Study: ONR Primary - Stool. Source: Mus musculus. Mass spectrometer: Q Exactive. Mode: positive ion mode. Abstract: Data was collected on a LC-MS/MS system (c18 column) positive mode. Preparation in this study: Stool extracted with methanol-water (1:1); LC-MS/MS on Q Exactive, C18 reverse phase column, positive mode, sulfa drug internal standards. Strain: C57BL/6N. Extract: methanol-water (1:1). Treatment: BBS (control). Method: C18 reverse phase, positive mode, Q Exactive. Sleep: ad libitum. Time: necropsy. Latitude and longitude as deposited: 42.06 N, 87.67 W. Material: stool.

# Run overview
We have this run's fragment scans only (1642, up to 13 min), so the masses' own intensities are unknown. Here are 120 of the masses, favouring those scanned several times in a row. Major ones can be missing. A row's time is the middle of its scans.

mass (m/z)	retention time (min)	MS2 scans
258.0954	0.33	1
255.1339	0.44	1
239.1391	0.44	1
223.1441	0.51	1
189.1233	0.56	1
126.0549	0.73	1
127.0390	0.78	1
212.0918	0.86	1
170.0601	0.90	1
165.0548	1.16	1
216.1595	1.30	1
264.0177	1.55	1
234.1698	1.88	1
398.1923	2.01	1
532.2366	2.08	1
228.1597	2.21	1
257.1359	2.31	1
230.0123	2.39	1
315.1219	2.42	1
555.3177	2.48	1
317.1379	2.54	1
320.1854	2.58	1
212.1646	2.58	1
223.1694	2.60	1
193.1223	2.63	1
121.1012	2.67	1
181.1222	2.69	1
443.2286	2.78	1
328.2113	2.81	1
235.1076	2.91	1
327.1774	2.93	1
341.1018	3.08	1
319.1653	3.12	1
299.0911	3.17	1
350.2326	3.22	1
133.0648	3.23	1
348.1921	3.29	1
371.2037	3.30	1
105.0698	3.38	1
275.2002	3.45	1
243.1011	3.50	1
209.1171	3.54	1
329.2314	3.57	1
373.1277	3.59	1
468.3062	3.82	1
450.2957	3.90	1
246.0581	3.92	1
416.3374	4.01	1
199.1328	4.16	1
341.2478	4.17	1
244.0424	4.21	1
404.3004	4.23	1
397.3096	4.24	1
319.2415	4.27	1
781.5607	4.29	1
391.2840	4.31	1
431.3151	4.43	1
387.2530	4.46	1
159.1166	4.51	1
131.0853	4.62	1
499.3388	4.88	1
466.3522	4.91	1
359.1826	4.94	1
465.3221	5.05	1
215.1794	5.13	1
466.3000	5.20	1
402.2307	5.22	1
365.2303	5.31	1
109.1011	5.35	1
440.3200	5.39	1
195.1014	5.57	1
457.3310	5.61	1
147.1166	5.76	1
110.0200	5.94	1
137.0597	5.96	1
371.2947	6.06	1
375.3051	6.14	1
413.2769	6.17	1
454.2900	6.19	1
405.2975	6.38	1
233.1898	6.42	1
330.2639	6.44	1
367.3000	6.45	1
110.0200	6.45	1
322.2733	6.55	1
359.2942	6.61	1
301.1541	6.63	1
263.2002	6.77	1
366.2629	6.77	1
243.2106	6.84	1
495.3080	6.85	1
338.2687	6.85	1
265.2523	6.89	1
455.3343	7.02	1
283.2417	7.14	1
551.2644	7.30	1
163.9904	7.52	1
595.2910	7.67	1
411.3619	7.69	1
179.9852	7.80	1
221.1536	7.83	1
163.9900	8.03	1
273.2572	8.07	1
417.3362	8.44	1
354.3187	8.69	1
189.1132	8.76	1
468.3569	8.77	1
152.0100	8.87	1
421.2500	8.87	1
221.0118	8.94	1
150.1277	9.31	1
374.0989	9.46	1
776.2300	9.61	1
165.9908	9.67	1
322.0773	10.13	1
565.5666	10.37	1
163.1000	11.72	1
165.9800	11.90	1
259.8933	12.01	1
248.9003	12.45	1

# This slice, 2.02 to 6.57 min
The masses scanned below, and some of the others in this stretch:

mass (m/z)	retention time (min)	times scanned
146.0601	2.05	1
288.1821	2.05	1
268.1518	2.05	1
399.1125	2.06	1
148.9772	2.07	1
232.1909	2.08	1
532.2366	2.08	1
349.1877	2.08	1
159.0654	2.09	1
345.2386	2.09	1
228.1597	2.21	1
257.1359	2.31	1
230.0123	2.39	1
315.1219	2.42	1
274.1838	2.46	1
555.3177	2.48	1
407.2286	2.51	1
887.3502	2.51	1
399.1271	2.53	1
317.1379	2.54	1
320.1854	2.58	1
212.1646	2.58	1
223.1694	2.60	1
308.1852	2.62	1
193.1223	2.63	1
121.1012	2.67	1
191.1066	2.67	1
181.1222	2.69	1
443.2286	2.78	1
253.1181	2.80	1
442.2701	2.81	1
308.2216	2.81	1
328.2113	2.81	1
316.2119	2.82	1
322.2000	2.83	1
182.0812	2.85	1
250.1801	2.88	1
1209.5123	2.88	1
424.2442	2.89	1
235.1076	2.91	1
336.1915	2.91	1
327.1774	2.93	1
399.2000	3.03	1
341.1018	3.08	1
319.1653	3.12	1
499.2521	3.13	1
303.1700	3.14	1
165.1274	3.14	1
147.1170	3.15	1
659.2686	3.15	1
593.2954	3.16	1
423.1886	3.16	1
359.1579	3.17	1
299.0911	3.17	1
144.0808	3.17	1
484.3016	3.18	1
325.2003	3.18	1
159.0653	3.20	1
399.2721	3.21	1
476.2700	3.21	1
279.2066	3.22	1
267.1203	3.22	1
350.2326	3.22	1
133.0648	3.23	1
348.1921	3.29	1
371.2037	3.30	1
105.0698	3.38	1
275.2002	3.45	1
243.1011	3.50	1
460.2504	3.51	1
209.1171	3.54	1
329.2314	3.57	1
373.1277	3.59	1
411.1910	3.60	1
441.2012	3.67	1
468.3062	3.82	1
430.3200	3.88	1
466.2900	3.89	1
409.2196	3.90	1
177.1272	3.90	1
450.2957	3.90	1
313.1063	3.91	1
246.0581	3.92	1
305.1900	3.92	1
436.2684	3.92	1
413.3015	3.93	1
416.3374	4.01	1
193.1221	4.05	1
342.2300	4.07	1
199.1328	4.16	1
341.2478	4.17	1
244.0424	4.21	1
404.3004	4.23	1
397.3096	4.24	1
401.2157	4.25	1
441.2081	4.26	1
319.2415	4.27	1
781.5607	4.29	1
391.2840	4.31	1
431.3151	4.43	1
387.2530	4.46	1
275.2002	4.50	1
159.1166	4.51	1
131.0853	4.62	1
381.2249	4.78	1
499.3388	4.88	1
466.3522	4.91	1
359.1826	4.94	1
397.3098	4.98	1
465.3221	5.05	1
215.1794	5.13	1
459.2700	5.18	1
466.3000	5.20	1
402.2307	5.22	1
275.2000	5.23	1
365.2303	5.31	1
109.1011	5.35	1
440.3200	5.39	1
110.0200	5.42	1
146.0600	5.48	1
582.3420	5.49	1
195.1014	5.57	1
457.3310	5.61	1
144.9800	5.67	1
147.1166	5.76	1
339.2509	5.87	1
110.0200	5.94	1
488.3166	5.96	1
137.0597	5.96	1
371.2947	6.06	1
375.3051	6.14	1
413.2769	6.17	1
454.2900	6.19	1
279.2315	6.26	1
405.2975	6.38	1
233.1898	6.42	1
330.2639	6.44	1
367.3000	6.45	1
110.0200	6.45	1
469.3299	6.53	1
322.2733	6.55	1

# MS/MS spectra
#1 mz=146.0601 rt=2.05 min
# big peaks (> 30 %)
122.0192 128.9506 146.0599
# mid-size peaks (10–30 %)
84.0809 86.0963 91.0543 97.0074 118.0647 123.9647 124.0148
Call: The ion is C9H8NO+. This scan alone may not settle the call. Much of the strong signal is not assigned to this ion.

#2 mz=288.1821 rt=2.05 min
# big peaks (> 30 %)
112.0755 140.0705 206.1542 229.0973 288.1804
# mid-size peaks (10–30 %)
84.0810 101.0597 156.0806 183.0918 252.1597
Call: By mass alone: 140.0705 C7H10NO2+, 112.0755 C6H10NO+, 101.0597 C5H9O2+, 84.0810 C5H10N+. Commonly read as 84.0810 (lysine or pipecolate immonium), though other structures fit.

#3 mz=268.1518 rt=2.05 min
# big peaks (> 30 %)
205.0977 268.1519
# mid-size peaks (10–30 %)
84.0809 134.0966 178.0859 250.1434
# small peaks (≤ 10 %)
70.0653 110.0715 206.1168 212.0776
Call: The ion is C12H23NNaO4+. Another ion of the same compound would help confirm this.

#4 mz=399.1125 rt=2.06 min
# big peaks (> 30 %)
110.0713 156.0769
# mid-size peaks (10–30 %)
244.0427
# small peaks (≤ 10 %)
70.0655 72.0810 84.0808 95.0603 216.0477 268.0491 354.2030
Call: Candidate ion formulas, none certain: C19H19N4O4S+ 0.38. By mass alone: 156.0769 C6H10N3O2+, 110.0713 C5H8N3+, 95.0603 C5H7N2+, 70.0655 C4H8N+. Commonly read as 110.0713 (histidine immonium), though other structures fit.

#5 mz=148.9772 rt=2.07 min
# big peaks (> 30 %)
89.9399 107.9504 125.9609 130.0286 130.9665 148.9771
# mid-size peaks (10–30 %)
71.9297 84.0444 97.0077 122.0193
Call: Likely iron adduct ion: FeC2H7NO3+.

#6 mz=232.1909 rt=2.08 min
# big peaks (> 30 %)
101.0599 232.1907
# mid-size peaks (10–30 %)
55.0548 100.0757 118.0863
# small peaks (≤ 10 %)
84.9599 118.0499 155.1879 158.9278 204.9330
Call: Ion formula probably C12H26NO3+.
Annotated peaks: 232.1907 = C12H26NO3+ (precursor); 118.0863 = C5H12NO2+; 118.0499 = C4H8NO3+; 101.0599 = C5H9O2+; 100.0757 = C5H10NO+; 55.0548 = C4H7+

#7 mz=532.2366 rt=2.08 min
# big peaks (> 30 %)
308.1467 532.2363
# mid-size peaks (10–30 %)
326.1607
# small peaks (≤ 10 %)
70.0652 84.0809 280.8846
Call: Candidate ion formulas, none certain: C24H38NO12+ 0.26; C28H38NO7S+ 0.20. By mass alone: 84.0809 C5H10N+, 70.0652 C4H8N+.

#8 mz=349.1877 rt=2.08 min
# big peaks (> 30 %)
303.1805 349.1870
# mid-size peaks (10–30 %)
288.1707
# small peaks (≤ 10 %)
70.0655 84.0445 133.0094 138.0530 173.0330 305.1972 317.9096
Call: Candidate ion formulas, none certain: C17H25N4O4+ 0.19. By mass alone: 84.0445 C4H6NO+, 70.0655 C4H8N+.

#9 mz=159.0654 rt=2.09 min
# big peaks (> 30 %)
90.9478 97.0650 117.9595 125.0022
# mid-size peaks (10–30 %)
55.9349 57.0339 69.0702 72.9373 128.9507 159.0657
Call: By mass alone: 97.0650 C6H9O+, 69.0702 C5H9+, 57.0339 C3H5O+.

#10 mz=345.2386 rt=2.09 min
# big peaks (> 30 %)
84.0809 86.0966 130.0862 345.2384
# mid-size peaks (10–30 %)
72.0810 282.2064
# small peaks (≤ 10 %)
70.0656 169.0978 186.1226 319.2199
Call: Ion C17H33N2O5+, likely [M+H]+ of C17H32N2O5; structure open.
Ranked candidates for C17H32N2O5 [M+H]+: NCCCCC(NC(=O)CCCCCCCCCC(=O)O)C(=O)O (in silico): 15%; none of these: 85%
Annotated peaks: 345.2384 = C17H33N2O5+ (precursor); 282.2064 = C16H28NO3+ (loss of CH5NO2); 169.0978 = C8H13N2O2+; 130.0862 = C6H12NO2+; 86.0966 = C5H12N+; 84.0809 = C5H10N+; 72.0810 = C4H10N+; 70.0656 = C4H8N+

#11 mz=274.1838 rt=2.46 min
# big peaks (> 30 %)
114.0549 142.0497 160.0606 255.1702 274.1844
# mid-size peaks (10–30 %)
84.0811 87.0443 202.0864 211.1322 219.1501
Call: Ion formula probably C13H25N2O4+. What was isolated is the M+1 isotope of that ion.

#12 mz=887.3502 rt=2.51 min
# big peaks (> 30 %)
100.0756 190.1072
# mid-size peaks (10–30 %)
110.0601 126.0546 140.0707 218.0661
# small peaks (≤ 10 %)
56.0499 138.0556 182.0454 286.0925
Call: By mass alone: 140.0707 C7H10NO2+, 138.0556 C7H8NO2+, 110.0601 C6H8NO+, 100.0756 C5H10NO+, 56.0499 C3H6N+.

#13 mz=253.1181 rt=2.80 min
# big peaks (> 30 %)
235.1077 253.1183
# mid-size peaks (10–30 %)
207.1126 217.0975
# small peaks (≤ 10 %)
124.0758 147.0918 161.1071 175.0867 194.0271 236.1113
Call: Ion C12H17N2O4+, likely [M+H]+ of C12H16N2O4; structure open.
Ranked candidates for C12H16N2O4 [M+H]+: 3-ethyl-2,5-pyrazinedipropanoic acid, CCc1nc(CCC(=O)O)cnc1CCC(=O)O: 32%; Cc1nc(CCC(=O)O)c(C)nc1CCC(=O)O: 13%; OCC1Cc2nc3c(nc2CO1)C(CO)OCC3: 5%; none of these: 50%
Annotated peaks: 253.1183 = C12H17N2O4+ (precursor); 235.1077 = C12H15N2O3+ (loss of H2O); 217.0975 = C12H13N2O2+ (loss of 2 H2O); 207.1126 = C11H15N2O2+ (loss of CH2O2); 161.1071 = C10H13N2+ (loss of C2H4O4); 124.0758 = C7H10NO+

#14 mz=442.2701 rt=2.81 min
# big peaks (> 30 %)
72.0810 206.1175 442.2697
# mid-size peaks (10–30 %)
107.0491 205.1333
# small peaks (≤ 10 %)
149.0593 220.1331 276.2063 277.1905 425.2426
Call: Ion C25H36N3O4+, likely [M+H]+ of C25H35N3O4; structure open.
Ranked candidates for C25H35N3O4 [M+H]+: NCCCCN(CCCNC(=O)CCc1ccc(O)cc1)C(=O)CCc1ccc(O)cc1 (in silico): 17%; O=C(CCc1ccc(O)cc1)NCCCCNCCCNC(=O)CCc1ccc(O)cc1 (in silico): 3%; none of these: 80%
Annotated peaks: 442.2697 = C25H36N3O4+ (precursor); 425.2426 = C25H33N2O4+ (loss of NH3); 277.1905 = C16H25N2O2+; 276.2063 = C16H26N3O+; 220.1331 = C13H18NO2+; 206.1175 = C12H16NO2+; 205.1333 = C12H17N2O+; 149.0593 = C9H9O2+; 107.0491 = C7H7O+; 72.0810 = C4H10N+

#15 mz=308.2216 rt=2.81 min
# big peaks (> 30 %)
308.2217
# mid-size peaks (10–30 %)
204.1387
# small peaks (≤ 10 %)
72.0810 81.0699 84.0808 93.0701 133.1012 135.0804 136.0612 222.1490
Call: The ion is C18H30NO3+.
Ranked candidates for C18H31NO4 [M+H-H2O]+: Bisoprolol, CC(C)NCC(O)COc1ccc(COCCOC(C)C)cc1: 24%; none of these: 76%
Annotated peaks: 308.2217 = C18H30NO3+ (precursor); 222.1490 = C13H20NO2+ (loss of C5H10O); 204.1387 = C13H18NO+; 135.0804 = C9H11O+; 133.1012 = C10H13+; 93.0701 = C7H9+; 84.0808 = C5H10N+; 81.0699 = C6H9+; 72.0810 = C4H10N+

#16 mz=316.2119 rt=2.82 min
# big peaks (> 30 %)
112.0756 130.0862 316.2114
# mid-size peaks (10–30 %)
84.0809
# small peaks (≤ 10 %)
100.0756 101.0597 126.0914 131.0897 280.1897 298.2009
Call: Ion C16H30NO5+, likely [M+H]+ of C16H29NO5; structure open.
Annotated peaks: 316.2114 = C16H30NO5+ (precursor); 298.2009 = C16H28NO4+ (loss of H2O); 130.0862 = C6H12NO2+; 112.0756 = C6H10NO+; 101.0597 = C5H9O2+; 100.0756 = C5H10NO+; 84.0809 = C5H10N+

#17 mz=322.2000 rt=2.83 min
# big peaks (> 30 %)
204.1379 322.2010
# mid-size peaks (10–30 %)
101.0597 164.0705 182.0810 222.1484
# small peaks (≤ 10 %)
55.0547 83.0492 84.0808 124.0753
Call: The ion is C18H28NO4+.
Annotated peaks: 322.2010 = C18H28NO4+ (precursor); 222.1484 = C13H20NO2+; 204.1379 = C13H18NO+; 182.0810 = C9H12NO3+; 164.0705 = C9H10NO2+; 124.0753 = C7H10NO+; 101.0597 = C5H9O2+; 84.0808 = C5H10N+; 83.0492 = C5H7O+; 55.0547 = C4H7+

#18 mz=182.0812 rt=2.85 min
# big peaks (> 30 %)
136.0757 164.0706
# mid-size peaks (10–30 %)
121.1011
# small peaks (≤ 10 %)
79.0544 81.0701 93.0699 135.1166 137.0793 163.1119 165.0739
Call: The ion is C9H12NO3+.
Annotated peaks: 164.0706 = C9H10NO2+ (loss of H2O); 136.0757 = C8H10NO+ (loss of CH2O2); 93.0699 = C7H9+ (loss of C2H3NO3)

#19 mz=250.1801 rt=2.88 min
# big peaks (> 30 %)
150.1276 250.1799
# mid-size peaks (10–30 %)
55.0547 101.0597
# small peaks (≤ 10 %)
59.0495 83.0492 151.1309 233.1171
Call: The ion is C15H24NO2+.
Annotated peaks: 250.1799 = C15H24NO2+ (precursor); 150.1276 = C10H16N+; 101.0597 = C5H9O2+; 83.0492 = C5H7O+; 55.0547 = C4H7+

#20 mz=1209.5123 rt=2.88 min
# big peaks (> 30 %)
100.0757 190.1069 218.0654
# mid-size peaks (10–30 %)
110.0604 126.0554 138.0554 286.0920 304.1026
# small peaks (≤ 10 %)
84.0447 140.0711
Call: By mass alone: 140.0711 C7H10NO2+, 138.0554 C7H8NO2+, 126.0554 C6H8NO2+, 110.0604 C6H8NO+, 100.0757 C5H10NO+, 84.0447 C4H6NO+.

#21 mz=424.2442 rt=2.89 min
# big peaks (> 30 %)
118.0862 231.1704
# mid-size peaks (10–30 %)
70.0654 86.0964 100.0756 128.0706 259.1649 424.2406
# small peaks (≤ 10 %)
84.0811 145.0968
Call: Ion C21H34N3O6+, likely [M+H]+ of C21H33N3O6; structure open.
Annotated peaks: 424.2406 = C21H34N3O6+ (precursor); 259.1649 = C12H23N2O4+; 231.1704 = C11H23N2O3+; 145.0968 = C6H13N2O2+; 128.0706 = C6H10NO2+; 118.0862 = C5H12NO2+; 100.0756 = C5H10NO+; 86.0964 = C5H12N+; 84.0811 = C5H10N+; 70.0654 = C4H8N+

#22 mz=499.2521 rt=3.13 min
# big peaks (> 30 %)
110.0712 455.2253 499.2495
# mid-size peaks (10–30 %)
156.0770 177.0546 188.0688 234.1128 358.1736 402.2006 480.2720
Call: By mass alone: 110.0712 C5H8N3+. Commonly read as 110.0712 (histidine immonium), though other structures fit.

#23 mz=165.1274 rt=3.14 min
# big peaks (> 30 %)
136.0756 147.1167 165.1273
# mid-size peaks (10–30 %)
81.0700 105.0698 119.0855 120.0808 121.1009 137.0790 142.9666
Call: Mass differences fit H2O to 147.1167, C2H6O to 119.0855. By mass alone: 147.1167 C11H15+, 121.1009 C9H13+, 120.0808 C8H10N+, 119.0855 C9H11+, 105.0698 C8H9+, 81.0700 C6H9+. Commonly read as 120.0808 (phenylalanine immonium), though other structures fit.

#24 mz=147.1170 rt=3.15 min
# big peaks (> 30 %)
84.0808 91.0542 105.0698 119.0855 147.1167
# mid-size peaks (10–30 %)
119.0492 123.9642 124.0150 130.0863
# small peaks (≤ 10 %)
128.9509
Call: Mass differences fit C2H4 to 119.0855, C3H6 to 105.0698, C4H8 to 91.0542. By mass alone: 119.0855 C9H11+, 105.0698 C8H9+, 91.0542 C7H7+. Commonly read as 91.0542 (benzyl or tropylium), though other structures fit.

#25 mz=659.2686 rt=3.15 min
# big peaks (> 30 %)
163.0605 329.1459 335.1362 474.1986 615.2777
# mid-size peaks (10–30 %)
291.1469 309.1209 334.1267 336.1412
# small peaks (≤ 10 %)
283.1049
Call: Ion formula probably C33H40N4NaO9+.
Annotated peaks: 615.2777 = C32H40N4NaO7+ (loss of CO2); 474.1986 = C25H29N3NaO5+; 334.1267 = C15H21NNaO6+; 309.1209 = C16H18N2NaO3+; 291.1469 = C17H20N2NaO+

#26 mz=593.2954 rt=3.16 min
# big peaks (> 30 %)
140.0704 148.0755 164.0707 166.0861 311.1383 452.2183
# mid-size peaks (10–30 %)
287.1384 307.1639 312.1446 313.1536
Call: Ion C32H41N4O7+, likely [M+H]+ of C32H40N4O7; structure open.
Annotated peaks: 452.2183 = C25H30N3O5+; 313.1536 = C18H21N2O3+; 311.1383 = C18H19N2O3+; 307.1639 = C16H23N2O4+; 287.1384 = C16H19N2O3+; 166.0861 = C9H12NO2+; 164.0707 = C9H10NO2+; 148.0755 = C9H10NO+; 140.0704 = C7H10NO2+

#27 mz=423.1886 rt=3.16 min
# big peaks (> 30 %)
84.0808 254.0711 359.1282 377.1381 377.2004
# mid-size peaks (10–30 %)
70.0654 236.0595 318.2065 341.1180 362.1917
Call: By mass alone: 84.0808 C5H10N+, 70.0654 C4H8N+. Commonly read as 84.0808 (lysine or pipecolate immonium), 70.0654 (proline immonium), though other structures fit.

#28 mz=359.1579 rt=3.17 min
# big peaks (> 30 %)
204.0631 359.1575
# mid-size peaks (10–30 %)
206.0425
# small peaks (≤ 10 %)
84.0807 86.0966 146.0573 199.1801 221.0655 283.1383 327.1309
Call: Ion formula probably C17H24N2NaO5+.
Annotated peaks: 359.1575 = C17H24N2NaO5+ (precursor); 327.1309 = C16H20N2NaO4+ (loss of CH4O); 206.0425 = C8H9NNaO4+; 204.0631 = C9H11NNaO3+; 146.0573 = C7H9NNaO+; 86.0966 = C5H12N+

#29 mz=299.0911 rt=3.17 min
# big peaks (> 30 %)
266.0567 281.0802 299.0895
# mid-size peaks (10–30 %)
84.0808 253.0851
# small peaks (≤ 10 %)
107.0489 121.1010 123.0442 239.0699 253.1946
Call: Mass differences fit H2O to 281.0802, CH2O2 to 253.0851. By mass alone: 123.0442 C7H7O2+, 84.0808 C5H10N+. Commonly read as 84.0808 (lysine or pipecolate immonium), though other structures fit.

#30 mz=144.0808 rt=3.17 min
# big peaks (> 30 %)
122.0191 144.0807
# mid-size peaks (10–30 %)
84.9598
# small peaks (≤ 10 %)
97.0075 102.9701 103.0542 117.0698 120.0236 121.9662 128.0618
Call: The ion is C10H10N+. Another ion of the same compound would help confirm this.

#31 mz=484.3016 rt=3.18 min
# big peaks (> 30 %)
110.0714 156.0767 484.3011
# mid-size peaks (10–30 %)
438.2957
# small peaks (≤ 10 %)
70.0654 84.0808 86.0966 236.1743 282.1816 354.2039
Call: Ion formula probably C24H42N3O7+.
Annotated peaks: 484.3011 = C24H42N3O7+ (precursor); 438.2957 = C23H40N3O5+ (loss of CH2O2); 282.1816 = C14H24N3O3+; 156.0767 = C6H10N3O2+; 110.0714 = C5H8N3+; 86.0966 = C5H12N+; 84.0808 = C5H10N+; 70.0654 = C4H8N+

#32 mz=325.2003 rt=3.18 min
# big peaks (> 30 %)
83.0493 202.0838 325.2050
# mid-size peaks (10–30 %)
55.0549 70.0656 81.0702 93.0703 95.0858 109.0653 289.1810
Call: By mass alone: 109.0653 C7H9O+, 95.0858 C7H11+, 93.0703 C7H9+, 83.0493 C5H7O+, 81.0702 C6H9+, 70.0656 C4H8N+, 55.0549 C4H7+.

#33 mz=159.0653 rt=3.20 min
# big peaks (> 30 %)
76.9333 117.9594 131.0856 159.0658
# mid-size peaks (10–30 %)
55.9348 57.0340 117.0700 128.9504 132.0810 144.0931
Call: Ion formula probably C7H11O4+. This scan alone may not settle the call.

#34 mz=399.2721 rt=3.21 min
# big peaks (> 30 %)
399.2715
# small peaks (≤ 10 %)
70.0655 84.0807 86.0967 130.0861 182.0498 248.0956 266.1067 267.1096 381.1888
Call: By mass alone: 86.0967 C5H12N+, 84.0807 C5H10N+, 70.0655 C4H8N+. Commonly read as 86.0967 (leucine or isoleucine immonium), 84.0807 (lysine or pipecolate immonium), 70.0655 (proline immonium), though other structures fit.

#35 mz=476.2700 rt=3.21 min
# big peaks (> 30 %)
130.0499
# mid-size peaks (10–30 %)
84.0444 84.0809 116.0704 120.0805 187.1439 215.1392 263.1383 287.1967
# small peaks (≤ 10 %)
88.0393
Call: By mass alone: 130.0499 C5H8NO3+, 120.0805 C8H10N+, 116.0704 C5H10NO2+, 88.0393 C3H6NO2+, 84.0809 C5H10N+, 84.0444 C4H6NO+. Commonly read as 120.0805 (phenylalanine immonium), 84.0809 (lysine or pipecolate immonium), 84.0444 (glutamate or glutamine fragment), though other structures fit.

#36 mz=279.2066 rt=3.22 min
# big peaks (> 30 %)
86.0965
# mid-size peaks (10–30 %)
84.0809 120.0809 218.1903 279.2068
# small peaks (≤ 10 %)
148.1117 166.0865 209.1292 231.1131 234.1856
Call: Ion formula probably C16H27N2O2+. This scan alone may not settle the call.
Annotated peaks: 279.2068 = C16H27N2O2+ (precursor); 218.1903 = C15H24N+ (loss of CH3NO2); 209.1292 = C11H17N2O2+ (loss of C5H10); 166.0865 = C9H12NO2+; 120.0809 = C8H10N+; 86.0965 = C5H12N+; 84.0809 = C5H10N+

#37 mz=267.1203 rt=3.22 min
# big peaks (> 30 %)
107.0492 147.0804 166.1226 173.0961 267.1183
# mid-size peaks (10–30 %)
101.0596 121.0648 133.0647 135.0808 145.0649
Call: Candidate ion formulas, none certain: C12H20NaO5+ 0.08. By mass alone: 101.0596 C5H9O2+.

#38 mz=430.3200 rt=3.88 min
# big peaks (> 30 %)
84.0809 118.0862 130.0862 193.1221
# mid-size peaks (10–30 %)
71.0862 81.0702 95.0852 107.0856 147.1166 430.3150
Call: By mass alone: 147.1166 C11H15+, 130.0862 C6H12NO2+, 118.0862 C5H12NO2+, 107.0856 C8H11+, 95.0852 C7H11+, 84.0809 C5H10N+, 81.0702 C6H9+, 71.0862 C5H11+. Commonly read as 84.0809 (lysine or pipecolate immonium), though other structures fit.

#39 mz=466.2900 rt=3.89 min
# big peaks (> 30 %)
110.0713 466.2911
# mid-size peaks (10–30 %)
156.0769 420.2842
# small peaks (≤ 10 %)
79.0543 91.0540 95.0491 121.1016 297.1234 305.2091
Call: Candidate ion formulas, none certain: C24H40N3O6+ 0.75. Top candidate: [M+H]+ of C24H39N3O6. Under C24H40N3O6+: peaks explained: 420.2842 C23H38N3O4+, 156.0769 C6H10N3O2+, 121.1016 C9H13+, 110.0713 C5H8N3+, 95.0491 C6H7O+, 91.0540 C7H7+, 79.0543 C6H7+. Mass differences fit CH2O2 to 420.2842.

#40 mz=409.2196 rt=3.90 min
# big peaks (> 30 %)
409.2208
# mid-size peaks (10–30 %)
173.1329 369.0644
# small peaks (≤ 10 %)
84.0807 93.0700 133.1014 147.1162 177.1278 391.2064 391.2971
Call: By mass alone: 173.1329 C13H17+, 147.1162 C11H15+, 133.1014 C10H13+, 93.0700 C7H9+, 84.0807 C5H10N+. Commonly read as 84.0807 (lysine or pipecolate immonium), though other structures fit.

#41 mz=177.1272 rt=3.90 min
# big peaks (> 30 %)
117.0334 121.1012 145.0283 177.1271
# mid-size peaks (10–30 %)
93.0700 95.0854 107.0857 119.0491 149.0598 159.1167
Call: The ion is C12H17O+.
Annotated peaks: 177.1271 = C12H17O+ (precursor); 159.1167 = C12H15+ (loss of H2O); 121.1012 = C9H13+ (loss of C3H4O); 119.0491 = C8H7O+ (loss of C4H10); 107.0857 = C8H11+ (loss of C4H6O); 95.0854 = C7H11+ (loss of C5H6O); 93.0700 = C7H9+ (loss of C5H8O)

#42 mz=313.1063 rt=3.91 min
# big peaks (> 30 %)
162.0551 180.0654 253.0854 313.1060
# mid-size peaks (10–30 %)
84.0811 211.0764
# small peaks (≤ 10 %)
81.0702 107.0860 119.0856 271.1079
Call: Mass differences fit C2H4O2 to 253.0854. By mass alone: 119.0856 C9H11+, 107.0860 C8H11+, 84.0811 C5H10N+, 81.0702 C6H9+.

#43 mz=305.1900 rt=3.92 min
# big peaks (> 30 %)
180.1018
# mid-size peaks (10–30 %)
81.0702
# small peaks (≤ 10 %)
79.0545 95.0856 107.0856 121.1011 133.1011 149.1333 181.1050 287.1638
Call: By mass alone: 121.1011 C9H13+, 95.0856 C7H11+, 81.0702 C6H9+.

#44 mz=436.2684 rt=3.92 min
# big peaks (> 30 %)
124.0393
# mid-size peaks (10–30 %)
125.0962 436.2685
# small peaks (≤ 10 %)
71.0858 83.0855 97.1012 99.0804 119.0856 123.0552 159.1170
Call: Ion formula probably C24H38NO6+. This spectrum alone may not be enough to confirm it.
Annotated peaks: 436.2685 = C24H38NO6+ (precursor); 125.0962 = C8H13O+; 97.1012 = C7H13+; 71.0858 = C5H11+

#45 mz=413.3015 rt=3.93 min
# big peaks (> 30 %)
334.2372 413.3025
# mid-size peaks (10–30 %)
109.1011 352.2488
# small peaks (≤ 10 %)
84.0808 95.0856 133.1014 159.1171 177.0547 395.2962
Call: Ion formula probably C22H41N2O5+. This scan alone may not settle the call.
Annotated peaks: 413.3025 = C22H41N2O5+ (precursor); 352.2488 = C20H34NO4+ (loss of C2H7NO); 334.2372 = C20H32NO3+; 177.0547 = C10H9O3+; 159.1171 = C12H15+; 133.1014 = C10H13+; 109.1011 = C8H13+; 95.0856 = C7H11+; 84.0808 = C5H10N+

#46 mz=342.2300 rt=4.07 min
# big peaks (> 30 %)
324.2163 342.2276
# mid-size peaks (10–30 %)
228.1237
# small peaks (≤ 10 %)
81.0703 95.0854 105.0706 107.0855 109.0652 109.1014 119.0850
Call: By mass alone: 119.0850 C9H11+, 109.1014 C8H13+, 109.0652 C7H9O+, 105.0706 C8H9+, 95.0854 C7H11+, 81.0703 C6H9+.

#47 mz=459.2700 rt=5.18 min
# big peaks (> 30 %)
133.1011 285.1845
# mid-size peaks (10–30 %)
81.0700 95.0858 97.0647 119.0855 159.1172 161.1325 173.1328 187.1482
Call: Candidate ion formulas, none certain: C22H39N2O8+ 0.60. Under C22H39N2O8+: assigned product ions: 285.1845 C19H25O2+, 187.1482 C14H19+, 173.1328 C13H17+, 161.1325 C12H17+, 159.1172 C12H15+, 133.1011 C10H13+, 119.0855 C9H11+, 97.0647 C6H9O+, 95.0858 C7H11+, 81.0700 C6H9+.

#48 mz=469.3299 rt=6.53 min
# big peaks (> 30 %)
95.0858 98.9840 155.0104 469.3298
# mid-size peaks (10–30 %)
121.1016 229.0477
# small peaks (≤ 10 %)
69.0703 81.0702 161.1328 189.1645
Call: Ion formula probably C30H45O4+. This scan alone may not settle the call. Much of the strong signal is not assigned to this ion.

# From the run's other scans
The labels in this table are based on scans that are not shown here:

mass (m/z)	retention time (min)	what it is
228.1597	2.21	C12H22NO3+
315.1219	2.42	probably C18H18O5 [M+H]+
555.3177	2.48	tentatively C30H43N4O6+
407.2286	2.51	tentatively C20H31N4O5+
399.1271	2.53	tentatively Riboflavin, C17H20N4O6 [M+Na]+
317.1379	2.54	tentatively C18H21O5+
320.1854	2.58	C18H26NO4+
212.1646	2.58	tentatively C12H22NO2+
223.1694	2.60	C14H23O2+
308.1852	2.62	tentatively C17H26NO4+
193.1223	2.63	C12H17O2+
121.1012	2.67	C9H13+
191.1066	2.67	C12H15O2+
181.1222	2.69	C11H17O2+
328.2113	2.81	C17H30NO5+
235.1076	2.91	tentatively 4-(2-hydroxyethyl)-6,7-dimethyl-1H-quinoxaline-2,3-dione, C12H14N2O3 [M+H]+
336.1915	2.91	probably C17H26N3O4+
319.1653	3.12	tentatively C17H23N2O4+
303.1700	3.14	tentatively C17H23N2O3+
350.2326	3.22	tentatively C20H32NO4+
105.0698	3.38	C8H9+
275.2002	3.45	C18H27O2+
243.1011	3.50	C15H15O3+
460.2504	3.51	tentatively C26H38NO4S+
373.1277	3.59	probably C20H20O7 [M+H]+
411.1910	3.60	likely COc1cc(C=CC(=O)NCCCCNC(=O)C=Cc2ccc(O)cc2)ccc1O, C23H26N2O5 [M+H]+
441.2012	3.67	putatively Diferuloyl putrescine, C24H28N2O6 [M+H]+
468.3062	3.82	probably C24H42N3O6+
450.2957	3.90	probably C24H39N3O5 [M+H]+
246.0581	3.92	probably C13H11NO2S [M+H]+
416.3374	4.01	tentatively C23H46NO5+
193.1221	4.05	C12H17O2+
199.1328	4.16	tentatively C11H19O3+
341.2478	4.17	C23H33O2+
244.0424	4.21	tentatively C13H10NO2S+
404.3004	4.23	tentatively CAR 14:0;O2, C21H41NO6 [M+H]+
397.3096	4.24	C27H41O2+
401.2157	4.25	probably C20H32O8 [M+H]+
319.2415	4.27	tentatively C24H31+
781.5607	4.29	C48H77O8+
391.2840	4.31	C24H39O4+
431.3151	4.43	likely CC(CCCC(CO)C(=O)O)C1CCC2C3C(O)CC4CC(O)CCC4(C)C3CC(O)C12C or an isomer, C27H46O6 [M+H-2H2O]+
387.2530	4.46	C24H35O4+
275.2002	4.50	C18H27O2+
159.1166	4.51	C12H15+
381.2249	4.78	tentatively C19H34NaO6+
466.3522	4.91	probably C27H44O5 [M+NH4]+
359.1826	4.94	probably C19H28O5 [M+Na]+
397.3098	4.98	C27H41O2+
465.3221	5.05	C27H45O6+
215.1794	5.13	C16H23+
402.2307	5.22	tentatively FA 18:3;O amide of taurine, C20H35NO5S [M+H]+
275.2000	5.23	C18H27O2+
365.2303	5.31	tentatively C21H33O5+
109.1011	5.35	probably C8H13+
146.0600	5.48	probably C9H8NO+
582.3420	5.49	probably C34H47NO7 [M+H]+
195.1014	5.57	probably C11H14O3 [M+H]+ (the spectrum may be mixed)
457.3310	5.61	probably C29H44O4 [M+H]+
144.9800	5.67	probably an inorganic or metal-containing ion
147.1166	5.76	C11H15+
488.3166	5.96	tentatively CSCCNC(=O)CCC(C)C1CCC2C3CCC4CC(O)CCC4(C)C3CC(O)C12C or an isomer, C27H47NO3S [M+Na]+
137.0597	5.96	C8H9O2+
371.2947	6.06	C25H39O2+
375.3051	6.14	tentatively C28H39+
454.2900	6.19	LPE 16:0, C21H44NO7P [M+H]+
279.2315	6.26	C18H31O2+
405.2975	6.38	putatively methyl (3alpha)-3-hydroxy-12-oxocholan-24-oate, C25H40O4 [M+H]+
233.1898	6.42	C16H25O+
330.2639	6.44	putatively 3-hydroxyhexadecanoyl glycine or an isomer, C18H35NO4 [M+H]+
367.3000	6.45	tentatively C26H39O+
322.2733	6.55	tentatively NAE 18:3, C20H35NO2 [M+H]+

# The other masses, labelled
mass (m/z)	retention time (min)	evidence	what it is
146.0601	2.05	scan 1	probably C9H8NO+ (the spectrum may be mixed)
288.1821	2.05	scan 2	unknown
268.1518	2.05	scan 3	probably C12H23NNaO4+
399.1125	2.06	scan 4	unknown
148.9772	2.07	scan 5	probably an iron adduct ion
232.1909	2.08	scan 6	tentatively C12H26NO3+
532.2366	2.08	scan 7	unknown
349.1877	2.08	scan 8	unknown
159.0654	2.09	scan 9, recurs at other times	unknown (perhaps background, or a peak's tail)
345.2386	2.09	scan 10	probably C17H32N2O5 [M+H]+
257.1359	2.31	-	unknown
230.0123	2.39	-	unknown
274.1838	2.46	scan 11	perhaps an isotope peak of C13H25N2O4+
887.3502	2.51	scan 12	unknown
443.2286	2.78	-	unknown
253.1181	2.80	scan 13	probably C12H16N2O4 [M+H]+
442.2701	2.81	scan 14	probably C25H35N3O4 [M+H]+
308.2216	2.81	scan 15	C18H30NO3+
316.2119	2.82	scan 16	probably C16H29NO5 [M+H]+
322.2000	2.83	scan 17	C18H28NO4+
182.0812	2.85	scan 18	C9H12NO3+
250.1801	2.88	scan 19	C15H24NO2+
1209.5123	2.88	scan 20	unknown
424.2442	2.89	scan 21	probably C21H33N3O6 [M+H]+
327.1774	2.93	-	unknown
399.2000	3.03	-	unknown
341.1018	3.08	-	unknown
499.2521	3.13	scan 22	unknown
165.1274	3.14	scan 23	unknown
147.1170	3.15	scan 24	unknown
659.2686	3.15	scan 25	tentatively C33H40N4NaO9+
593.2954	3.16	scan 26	probably C32H40N4O7 [M+H]+
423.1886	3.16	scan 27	unknown
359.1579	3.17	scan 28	tentatively C17H24N2NaO5+
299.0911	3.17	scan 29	unknown
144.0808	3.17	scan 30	probably C10H10N+
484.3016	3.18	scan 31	tentatively C24H42N3O7+
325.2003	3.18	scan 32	unknown
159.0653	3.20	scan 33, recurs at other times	tentatively C7H11O4+ (perhaps background, or a peak's tail)
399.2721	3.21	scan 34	unknown
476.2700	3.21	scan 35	unknown
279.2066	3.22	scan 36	tentatively C16H27N2O2+
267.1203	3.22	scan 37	unknown
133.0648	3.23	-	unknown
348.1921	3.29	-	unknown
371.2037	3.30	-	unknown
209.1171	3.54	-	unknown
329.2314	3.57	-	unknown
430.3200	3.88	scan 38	unknown
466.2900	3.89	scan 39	unknown
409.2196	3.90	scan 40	unknown
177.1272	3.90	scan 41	C12H17O+
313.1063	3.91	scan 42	unknown
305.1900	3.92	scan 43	unknown
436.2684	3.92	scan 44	tentatively C24H38NO6+
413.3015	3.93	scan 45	tentatively C22H41N2O5+
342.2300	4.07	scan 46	unknown
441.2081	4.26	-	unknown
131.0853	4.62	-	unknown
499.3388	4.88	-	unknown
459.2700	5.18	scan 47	unknown
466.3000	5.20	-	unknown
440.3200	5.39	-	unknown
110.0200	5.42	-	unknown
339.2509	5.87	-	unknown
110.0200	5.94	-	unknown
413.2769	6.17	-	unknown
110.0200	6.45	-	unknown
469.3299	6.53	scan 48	tentatively C30H45O4+ (the spectrum may be mixed)